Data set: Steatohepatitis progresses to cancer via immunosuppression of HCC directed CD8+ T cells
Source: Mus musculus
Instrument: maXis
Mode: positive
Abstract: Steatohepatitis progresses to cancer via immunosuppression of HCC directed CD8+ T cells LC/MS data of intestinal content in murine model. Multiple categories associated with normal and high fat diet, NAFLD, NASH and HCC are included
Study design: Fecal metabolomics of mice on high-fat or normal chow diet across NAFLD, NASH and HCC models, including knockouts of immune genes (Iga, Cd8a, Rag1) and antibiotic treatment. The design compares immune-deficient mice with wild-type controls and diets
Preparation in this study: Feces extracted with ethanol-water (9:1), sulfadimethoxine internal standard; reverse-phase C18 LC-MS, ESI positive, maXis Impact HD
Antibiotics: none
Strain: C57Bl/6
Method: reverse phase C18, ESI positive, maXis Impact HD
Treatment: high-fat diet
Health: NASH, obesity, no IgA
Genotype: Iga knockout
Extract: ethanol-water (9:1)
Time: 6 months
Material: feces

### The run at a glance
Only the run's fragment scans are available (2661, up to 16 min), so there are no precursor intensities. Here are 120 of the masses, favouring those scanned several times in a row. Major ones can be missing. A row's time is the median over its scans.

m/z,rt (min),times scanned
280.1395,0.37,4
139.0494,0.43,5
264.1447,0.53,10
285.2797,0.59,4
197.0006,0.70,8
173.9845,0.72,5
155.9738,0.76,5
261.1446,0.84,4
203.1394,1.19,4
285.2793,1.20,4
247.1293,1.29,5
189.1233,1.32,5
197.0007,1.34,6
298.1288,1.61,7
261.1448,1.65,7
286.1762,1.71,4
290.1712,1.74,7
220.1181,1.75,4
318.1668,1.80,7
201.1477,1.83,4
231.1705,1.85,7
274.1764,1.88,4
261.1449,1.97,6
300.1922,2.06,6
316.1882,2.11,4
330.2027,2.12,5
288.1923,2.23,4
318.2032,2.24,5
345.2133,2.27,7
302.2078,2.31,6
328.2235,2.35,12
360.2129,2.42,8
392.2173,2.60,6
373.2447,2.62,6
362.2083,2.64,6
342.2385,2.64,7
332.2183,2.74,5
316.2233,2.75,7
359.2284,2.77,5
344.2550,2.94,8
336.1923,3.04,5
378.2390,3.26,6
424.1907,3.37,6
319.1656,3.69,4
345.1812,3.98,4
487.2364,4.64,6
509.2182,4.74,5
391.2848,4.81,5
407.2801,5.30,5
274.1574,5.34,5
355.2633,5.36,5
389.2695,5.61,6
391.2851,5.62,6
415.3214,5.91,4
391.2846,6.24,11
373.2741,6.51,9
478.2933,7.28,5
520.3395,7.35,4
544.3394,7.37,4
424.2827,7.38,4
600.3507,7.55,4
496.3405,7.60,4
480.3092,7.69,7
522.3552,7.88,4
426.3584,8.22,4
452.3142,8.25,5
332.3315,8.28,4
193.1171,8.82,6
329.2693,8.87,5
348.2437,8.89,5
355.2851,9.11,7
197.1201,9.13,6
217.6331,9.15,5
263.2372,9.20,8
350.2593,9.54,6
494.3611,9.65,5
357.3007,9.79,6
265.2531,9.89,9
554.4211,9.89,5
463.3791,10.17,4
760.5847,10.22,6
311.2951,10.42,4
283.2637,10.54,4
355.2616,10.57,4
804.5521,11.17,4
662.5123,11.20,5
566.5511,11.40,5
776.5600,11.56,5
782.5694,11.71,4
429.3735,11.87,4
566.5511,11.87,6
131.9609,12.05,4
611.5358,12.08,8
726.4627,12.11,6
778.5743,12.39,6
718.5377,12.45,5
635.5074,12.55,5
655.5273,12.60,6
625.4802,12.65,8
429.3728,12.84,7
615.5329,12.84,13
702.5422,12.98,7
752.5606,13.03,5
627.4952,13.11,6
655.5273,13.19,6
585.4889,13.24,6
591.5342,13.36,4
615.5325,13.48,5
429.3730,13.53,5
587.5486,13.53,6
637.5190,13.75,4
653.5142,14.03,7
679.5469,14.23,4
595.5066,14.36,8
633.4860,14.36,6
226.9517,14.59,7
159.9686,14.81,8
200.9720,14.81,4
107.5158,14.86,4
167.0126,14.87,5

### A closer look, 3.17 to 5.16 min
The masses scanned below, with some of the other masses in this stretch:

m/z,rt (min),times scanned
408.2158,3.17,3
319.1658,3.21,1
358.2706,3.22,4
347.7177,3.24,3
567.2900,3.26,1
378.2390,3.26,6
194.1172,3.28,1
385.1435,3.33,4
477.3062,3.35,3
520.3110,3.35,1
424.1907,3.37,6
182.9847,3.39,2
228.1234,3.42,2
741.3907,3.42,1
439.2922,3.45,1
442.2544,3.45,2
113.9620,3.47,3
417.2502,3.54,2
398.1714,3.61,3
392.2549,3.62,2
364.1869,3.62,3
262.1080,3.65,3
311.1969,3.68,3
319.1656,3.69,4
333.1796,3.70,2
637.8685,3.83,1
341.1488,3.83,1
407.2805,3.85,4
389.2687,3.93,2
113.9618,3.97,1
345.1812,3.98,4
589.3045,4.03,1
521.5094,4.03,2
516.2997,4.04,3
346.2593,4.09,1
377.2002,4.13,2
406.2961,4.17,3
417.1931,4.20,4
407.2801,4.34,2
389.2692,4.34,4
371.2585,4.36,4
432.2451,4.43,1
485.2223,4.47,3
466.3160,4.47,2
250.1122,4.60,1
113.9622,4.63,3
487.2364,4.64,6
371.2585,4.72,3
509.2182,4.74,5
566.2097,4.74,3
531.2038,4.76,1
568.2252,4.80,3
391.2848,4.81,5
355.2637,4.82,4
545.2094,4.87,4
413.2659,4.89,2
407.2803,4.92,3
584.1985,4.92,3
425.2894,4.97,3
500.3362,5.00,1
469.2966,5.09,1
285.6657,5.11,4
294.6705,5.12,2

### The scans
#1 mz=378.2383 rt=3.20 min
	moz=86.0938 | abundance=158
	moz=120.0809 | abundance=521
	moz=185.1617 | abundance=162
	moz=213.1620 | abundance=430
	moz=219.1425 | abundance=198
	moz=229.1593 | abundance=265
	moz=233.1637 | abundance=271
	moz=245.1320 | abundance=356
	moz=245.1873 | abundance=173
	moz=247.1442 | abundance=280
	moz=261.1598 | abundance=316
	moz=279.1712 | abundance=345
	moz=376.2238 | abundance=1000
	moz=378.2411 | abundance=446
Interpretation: Likely formula C20H31N3O4 ([M+H]+, ion C20H32N3O4+). A better scan would help confirm this.
Peak formulas, by exact mass:
- 120.0809 C8H10N+
- 229.1593 C16H21O+ loss of C4H11N3O3
- 233.1637 C14H21N2O+ loss of C6H11NO3
- 245.1320 C19H17+
- 245.1873 C15H23N3+•
- 247.1442 C14H19N2O2+ loss of C6H13NO2
- 261.1598 C15H21N2O2+ loss of C5H11NO2
- 279.1712 C18H21N3+•
- 378.2411 C20H32N3O4+ (precursor)

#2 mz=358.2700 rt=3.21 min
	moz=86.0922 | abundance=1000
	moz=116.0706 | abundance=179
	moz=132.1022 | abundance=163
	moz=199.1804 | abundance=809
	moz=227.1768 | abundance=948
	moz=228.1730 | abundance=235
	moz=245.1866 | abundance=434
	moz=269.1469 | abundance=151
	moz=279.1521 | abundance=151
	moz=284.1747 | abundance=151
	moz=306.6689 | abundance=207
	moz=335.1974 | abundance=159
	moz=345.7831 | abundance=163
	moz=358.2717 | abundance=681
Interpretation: Small ions: 132.1022 C6H14NO2+, 116.0706 C5H10NO2+.

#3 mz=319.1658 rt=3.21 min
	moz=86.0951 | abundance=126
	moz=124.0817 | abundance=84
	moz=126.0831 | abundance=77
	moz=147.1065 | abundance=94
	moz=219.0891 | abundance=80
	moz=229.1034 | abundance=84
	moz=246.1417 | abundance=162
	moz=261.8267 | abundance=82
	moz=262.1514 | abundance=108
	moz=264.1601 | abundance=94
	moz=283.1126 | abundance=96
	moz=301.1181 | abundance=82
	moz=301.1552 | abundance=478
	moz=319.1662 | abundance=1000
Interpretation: Best ion formula, uncertain: C17H23N2O4+. A better scan would help confirm this.

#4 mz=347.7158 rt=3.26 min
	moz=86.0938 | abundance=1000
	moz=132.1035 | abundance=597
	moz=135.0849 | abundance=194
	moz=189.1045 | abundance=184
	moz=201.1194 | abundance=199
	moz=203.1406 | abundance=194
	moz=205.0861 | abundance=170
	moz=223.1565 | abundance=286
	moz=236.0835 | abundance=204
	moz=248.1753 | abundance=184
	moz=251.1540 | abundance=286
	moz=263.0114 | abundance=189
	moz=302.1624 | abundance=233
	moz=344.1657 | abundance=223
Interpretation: Unknown.

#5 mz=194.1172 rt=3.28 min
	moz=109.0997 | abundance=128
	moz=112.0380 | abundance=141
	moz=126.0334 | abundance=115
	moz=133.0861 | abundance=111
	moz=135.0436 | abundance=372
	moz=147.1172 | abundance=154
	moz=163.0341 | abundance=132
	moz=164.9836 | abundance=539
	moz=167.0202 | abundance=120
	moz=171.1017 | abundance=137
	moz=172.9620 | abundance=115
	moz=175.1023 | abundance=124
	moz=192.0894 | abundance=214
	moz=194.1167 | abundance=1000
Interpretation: Best ion formula, uncertain: C11H16NO2+. A better scan would help confirm this.

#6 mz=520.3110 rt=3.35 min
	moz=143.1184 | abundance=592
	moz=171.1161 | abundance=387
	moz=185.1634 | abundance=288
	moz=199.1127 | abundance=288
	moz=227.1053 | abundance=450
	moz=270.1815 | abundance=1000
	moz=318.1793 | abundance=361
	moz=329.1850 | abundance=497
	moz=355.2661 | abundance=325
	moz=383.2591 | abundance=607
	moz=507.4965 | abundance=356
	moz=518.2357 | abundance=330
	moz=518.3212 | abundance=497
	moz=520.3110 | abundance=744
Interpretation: Small ions: 171.1161 C13H15+.

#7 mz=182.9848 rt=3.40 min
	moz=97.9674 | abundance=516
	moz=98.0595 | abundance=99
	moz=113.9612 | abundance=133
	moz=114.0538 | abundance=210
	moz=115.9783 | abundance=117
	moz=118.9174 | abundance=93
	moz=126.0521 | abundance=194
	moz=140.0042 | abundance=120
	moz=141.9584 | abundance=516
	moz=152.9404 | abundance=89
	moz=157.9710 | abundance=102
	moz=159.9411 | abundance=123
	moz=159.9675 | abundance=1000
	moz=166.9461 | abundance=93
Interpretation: Likely inorganic or metal-containing ion.

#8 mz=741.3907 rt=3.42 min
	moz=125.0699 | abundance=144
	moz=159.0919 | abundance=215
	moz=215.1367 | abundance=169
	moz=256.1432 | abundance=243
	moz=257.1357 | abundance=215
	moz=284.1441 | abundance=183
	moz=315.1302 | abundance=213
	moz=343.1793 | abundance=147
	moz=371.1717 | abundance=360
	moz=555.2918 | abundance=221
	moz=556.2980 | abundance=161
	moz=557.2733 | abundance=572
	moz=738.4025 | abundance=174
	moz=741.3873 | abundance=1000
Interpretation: Likely formula C36H52N8O9 ([M+H]+, ion C36H53N8O9+). Likely class: Polypeptides. A better scan would help confirm this.
Peak formulas, by exact mass:
- 125.0699 C6H9N2O+
- 159.0919 C10H11N2+
- 256.1432 C15H18N3O+
- 257.1357 C9H17N6O3+
- 343.1793 C23H23N2O+
- 741.3873 C36H53N8O9+ (precursor)

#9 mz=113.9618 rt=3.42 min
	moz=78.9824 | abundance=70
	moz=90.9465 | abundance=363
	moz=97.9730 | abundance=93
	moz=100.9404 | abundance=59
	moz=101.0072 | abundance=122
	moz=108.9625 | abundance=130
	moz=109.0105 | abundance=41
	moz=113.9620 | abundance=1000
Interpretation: Likely inorganic or metal-containing ion. A better scan would help confirm this.

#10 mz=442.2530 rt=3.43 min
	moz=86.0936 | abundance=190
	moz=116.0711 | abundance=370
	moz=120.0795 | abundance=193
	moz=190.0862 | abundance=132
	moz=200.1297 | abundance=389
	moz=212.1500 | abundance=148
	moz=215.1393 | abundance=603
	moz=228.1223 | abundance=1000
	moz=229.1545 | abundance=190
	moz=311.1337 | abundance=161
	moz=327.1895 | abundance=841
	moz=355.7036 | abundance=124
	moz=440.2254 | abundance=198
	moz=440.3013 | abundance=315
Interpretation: Best ion formula, uncertain: C21H36N3O7+. A better scan would help confirm this.
Peak formulas, by exact mass:
- 116.0711 C5H10NO2+
- 120.0795 C8H10N+
- 190.0862 C11H12NO2+
- 200.1297 C13H16N2+•
- 215.1393 C10H19N2O3+
- 228.1223 C11H18NO4+
- 229.1545 C11H21N2O3+
- 327.1895 C16H27N2O5+ loss of C5H9NO2

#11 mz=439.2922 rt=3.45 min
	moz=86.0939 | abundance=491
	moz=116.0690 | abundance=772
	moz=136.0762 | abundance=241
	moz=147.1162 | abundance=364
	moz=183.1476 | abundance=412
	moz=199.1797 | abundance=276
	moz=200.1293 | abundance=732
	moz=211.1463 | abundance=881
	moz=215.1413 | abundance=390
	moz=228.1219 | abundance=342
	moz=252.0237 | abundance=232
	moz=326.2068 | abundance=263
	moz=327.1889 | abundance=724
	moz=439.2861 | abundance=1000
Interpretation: Small ions: 147.1162 C11H15+.

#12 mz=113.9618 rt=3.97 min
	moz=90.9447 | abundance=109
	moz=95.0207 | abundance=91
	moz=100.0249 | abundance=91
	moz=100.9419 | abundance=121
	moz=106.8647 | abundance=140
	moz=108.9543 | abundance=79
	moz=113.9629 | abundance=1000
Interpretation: Likely inorganic or metal-containing ion.

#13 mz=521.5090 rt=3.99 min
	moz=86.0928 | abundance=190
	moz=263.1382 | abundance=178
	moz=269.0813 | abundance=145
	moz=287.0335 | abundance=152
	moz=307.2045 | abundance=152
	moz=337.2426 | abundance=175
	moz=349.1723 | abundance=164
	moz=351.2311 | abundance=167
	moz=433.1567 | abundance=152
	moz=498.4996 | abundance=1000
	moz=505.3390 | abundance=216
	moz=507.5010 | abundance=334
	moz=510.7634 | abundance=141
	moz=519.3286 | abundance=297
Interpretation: No annotation.

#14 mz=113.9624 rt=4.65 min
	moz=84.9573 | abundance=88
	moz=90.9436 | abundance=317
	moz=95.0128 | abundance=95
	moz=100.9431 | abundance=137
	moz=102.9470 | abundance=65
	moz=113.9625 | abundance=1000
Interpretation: Likely inorganic or metal-containing ion.

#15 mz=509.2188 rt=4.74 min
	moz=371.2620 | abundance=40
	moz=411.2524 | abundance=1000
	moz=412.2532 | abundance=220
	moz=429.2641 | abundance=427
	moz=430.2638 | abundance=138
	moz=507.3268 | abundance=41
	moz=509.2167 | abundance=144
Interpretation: Ion formula C24H38NaO8S+; adduct and structure open. A better scan would help confirm this.

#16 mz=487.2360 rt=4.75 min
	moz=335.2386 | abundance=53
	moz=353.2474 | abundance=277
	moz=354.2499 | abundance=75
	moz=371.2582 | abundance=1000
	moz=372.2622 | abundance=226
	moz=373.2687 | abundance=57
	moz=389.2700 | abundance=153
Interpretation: Best ion formula, uncertain: C24H39O8S+. A better scan would help confirm this.

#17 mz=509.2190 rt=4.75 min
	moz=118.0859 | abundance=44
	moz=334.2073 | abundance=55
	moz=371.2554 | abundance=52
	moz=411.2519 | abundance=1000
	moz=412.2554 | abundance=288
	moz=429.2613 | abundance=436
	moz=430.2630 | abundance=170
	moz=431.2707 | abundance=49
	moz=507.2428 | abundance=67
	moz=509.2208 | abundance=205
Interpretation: Ion formula C24H38NaO8S+; adduct and structure open. A better scan would help confirm this.

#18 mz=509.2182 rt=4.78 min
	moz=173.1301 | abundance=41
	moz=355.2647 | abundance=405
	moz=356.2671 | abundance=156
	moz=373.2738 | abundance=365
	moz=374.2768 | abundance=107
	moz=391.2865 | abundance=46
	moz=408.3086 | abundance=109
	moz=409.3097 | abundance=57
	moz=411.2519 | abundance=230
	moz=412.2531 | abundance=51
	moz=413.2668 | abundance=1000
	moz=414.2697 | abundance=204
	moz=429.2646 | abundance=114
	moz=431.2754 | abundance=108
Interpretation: Ion formula C24H38NaO8S+; adduct and structure open. A better scan would help confirm this.

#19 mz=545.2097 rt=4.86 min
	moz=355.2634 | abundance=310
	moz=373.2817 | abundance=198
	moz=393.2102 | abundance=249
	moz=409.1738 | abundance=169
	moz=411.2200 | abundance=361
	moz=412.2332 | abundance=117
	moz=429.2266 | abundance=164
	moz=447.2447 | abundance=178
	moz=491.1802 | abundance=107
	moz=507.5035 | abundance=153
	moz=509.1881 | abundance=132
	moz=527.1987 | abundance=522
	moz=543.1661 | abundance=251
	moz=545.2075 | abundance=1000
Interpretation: Neutral losses: H2O to 527.1987, 2 H2O to 509.1881.

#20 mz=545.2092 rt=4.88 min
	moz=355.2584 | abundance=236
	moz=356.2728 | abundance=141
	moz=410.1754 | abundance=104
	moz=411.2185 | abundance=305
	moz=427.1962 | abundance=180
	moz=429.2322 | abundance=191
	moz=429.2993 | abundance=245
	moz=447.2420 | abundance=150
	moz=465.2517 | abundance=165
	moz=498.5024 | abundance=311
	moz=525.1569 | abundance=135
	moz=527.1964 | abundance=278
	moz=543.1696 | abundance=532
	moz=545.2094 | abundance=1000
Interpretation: Neutral losses: H2O to 527.1964, SO3 to 465.2517.

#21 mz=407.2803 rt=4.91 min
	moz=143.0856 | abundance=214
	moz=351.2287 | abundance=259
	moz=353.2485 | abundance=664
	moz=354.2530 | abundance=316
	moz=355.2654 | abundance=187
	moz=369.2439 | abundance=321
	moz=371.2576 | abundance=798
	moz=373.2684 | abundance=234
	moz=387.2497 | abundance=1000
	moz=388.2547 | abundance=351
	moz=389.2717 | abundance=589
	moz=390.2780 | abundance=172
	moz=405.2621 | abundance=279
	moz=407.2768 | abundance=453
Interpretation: Ion formula C24H39O5+; adduct and structure open. A better scan would help confirm this.

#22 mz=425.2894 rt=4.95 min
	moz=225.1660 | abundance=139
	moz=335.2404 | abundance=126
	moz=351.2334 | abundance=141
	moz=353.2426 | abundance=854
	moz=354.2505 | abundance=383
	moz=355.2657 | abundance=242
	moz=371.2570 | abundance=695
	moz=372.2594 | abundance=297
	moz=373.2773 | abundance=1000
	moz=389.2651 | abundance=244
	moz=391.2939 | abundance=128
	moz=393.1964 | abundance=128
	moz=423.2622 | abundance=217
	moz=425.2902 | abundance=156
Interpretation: Ion formula C24H41O6+; adduct and structure open.

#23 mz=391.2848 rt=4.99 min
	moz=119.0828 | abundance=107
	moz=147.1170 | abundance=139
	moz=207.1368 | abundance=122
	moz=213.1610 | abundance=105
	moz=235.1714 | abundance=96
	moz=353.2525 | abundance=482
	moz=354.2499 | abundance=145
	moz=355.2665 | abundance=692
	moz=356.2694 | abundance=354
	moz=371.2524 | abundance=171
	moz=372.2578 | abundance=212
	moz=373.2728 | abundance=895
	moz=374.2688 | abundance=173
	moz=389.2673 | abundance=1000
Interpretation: Ion formula C24H39O4+; adduct and structure open. A better scan would help confirm this.

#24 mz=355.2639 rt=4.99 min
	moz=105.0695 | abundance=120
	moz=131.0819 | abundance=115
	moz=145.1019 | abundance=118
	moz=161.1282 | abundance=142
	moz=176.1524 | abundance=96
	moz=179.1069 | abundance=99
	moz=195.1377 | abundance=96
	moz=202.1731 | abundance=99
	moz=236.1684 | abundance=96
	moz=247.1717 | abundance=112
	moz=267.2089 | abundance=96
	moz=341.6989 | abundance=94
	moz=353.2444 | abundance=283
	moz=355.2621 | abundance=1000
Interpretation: Ion formula C24H35O2+; adduct and structure open. A better scan would help confirm this.

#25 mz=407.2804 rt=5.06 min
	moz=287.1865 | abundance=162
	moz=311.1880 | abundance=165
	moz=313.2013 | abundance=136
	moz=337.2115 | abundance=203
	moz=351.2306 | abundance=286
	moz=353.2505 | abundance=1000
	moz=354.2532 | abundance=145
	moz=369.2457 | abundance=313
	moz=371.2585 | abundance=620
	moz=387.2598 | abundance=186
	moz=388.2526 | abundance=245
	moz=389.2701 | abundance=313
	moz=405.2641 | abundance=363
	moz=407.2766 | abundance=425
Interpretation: Likely formula C24H38O5 ([M+H]+, ion C24H39O5+).

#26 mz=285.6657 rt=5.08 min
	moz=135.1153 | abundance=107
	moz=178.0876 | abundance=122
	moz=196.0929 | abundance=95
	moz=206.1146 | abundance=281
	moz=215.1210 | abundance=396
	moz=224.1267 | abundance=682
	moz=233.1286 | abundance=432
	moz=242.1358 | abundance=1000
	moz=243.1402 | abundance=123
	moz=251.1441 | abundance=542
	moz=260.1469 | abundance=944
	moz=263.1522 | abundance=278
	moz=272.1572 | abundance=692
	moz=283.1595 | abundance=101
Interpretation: No confident match or formula.

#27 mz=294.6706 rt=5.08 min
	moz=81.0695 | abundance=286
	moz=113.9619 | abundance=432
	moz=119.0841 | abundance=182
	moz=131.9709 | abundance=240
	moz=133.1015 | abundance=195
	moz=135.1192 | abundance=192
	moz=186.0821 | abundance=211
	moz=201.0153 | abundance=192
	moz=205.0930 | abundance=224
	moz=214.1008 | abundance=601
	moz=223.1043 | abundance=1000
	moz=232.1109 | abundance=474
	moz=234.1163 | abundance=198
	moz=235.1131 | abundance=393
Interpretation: Small ions: 81.0695 C6H9+.

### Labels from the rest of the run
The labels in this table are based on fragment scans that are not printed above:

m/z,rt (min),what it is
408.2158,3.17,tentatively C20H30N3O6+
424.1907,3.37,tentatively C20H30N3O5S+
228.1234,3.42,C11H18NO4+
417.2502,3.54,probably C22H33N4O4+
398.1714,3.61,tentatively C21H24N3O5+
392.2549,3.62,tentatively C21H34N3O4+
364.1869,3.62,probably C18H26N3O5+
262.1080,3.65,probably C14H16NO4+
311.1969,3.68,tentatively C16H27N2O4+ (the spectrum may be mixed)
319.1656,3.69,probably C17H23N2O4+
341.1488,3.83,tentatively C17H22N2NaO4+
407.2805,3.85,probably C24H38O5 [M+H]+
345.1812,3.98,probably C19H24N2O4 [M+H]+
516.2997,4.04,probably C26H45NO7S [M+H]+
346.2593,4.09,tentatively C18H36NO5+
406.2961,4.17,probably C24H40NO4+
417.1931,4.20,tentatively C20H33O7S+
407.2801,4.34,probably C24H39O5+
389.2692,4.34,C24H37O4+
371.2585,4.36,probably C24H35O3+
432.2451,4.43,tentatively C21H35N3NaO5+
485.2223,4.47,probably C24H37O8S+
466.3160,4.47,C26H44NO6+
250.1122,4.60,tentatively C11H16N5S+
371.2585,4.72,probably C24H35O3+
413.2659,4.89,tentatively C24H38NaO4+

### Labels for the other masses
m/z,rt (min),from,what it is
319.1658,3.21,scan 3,tentatively C17H23N2O4+
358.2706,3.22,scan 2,unknown
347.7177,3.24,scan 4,unknown
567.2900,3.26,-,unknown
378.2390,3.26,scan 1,probably C20H31N3O4 [M+H]+
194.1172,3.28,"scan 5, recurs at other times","tentatively C11H16NO2+ (perhaps background, or a peak's tail)"
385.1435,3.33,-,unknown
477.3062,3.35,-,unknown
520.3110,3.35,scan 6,unknown
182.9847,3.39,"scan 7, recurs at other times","probably an inorganic or metal-containing ion (perhaps background, or a peak's tail)"
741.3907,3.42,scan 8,probably C36H52N8O9 [M+H]+
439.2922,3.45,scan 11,unknown
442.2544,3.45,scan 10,tentatively C21H36N3O7+
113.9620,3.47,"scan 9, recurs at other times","probably an inorganic or metal-containing ion (perhaps background, or a peak's tail)"
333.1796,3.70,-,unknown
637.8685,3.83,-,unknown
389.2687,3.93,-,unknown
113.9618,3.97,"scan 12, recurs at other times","probably an inorganic or metal-containing ion (perhaps background, or a peak's tail)"
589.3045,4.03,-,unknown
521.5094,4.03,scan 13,unknown
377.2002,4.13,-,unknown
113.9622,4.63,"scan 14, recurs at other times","probably an inorganic or metal-containing ion (perhaps background, or a peak's tail)"
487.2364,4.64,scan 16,tentatively C24H39O8S+
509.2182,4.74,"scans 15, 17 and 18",probably C24H38NaO8S+
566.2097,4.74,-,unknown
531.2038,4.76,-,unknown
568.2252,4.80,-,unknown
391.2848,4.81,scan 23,probably C24H39O4+
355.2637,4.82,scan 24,probably C24H35O2+
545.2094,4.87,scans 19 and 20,unknown
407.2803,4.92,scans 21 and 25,probably C24H38O5 [M+H]+
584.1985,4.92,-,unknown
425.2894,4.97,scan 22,probably C24H41O6+
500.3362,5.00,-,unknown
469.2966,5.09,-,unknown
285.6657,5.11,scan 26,unknown
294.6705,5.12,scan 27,unknown